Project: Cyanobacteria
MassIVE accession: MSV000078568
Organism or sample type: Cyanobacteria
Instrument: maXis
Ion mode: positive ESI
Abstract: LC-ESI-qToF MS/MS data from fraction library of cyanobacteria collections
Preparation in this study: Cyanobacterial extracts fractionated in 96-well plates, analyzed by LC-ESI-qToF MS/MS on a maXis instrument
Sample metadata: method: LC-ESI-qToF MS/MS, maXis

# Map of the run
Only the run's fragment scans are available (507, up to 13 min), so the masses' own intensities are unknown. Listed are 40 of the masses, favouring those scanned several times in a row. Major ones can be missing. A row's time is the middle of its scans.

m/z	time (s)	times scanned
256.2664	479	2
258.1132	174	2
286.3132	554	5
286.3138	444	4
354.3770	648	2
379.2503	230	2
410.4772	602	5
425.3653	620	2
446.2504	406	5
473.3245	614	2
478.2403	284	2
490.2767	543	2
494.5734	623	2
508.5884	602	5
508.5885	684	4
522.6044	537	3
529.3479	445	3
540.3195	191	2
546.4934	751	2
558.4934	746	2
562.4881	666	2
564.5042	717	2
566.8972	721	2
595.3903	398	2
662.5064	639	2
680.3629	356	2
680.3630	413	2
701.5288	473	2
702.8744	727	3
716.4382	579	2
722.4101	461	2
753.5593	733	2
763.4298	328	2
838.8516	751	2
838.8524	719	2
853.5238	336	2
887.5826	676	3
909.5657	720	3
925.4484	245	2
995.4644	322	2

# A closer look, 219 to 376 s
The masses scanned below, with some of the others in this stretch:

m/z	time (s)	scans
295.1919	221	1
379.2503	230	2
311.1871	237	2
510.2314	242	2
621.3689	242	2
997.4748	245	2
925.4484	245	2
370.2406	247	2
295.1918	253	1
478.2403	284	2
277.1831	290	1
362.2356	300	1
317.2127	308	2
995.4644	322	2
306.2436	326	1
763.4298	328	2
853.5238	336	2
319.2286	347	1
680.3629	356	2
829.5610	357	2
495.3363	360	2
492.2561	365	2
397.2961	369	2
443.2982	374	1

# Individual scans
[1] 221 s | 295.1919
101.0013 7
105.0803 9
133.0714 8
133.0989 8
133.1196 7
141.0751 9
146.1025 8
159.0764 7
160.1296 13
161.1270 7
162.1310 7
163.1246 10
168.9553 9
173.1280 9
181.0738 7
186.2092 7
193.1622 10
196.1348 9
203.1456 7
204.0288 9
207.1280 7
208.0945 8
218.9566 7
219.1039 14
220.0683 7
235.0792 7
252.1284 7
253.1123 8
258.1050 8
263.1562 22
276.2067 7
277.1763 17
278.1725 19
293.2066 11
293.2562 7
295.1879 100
Tentative composition C17H27O4+. A better scan would help confirm this.

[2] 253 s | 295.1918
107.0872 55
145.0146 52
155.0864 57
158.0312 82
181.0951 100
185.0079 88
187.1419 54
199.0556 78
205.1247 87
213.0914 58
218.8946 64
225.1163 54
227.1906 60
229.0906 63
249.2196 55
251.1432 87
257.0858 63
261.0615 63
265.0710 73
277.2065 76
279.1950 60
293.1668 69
Tentative composition C17H27O4+. A better scan would help confirm this.

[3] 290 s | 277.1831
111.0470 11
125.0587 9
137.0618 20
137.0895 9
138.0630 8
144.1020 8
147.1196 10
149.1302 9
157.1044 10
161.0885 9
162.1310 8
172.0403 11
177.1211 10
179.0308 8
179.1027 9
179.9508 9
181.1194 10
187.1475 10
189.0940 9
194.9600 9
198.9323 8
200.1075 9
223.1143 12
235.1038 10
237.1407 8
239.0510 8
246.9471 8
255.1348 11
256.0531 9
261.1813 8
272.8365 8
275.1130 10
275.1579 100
Tentative composition C17H25O3+. A better scan would help confirm this. Some main peaks are unassigned, so the spectrum may be mixed.

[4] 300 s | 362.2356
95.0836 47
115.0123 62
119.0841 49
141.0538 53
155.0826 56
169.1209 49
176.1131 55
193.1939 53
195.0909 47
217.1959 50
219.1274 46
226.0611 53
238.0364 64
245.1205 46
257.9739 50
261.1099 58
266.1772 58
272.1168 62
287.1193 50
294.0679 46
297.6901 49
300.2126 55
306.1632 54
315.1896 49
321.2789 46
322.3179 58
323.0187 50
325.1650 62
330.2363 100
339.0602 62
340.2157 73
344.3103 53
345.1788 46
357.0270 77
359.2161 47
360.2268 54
Tentative composition C21H32NO4+. A better scan would help confirm this.

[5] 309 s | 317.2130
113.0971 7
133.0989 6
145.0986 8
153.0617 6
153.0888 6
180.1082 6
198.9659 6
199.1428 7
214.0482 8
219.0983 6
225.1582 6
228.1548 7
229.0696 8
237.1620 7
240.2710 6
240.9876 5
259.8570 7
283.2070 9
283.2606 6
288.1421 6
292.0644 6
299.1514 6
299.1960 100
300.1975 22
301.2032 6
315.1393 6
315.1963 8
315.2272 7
Tentative composition C20H29O3+. A better scan would help confirm this.

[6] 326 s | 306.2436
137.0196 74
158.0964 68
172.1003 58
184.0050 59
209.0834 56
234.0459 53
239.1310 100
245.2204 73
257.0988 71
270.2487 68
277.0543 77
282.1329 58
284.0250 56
Tentative composition C17H33NNaO2+. Another ion of the same compound would help confirm this.

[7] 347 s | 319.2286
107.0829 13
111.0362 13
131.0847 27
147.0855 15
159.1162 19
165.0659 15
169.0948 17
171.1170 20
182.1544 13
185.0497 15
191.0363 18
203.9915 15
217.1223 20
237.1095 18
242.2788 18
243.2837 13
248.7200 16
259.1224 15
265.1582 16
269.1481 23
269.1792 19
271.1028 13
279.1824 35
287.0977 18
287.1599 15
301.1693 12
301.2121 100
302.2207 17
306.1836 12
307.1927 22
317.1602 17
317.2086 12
Tentative composition C20H31O3+. A better scan would help confirm this.

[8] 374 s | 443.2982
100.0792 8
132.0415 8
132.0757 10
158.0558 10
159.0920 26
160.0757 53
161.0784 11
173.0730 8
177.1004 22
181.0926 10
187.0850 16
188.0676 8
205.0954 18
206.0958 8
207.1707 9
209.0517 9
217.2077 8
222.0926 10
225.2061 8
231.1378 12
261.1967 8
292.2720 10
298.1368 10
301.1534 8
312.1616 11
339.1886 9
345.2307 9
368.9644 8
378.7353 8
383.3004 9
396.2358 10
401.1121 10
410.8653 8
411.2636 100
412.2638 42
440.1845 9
Tentative composition C22H44NaO7+. Another ion of the same compound would help confirm this. Some main peaks are unassigned, so the spectrum may be mixed.

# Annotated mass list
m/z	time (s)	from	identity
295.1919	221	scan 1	tentatively C17H27O4+
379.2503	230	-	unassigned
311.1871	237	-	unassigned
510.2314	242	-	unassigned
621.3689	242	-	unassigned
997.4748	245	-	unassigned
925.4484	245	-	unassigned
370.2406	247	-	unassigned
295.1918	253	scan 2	tentatively C17H27O4+
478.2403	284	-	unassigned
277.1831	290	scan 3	tentatively C17H25O3+ (the spectrum may be mixed)
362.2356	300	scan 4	tentatively C21H32NO4+
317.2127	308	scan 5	tentatively C20H29O3+
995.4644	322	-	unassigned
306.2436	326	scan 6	tentatively C17H33NNaO2+
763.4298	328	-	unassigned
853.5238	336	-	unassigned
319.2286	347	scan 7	tentatively C20H31O3+
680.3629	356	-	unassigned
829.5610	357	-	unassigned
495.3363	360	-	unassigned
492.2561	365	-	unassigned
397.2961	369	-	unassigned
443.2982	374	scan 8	tentatively C22H44NaO7+ (the spectrum may be mixed)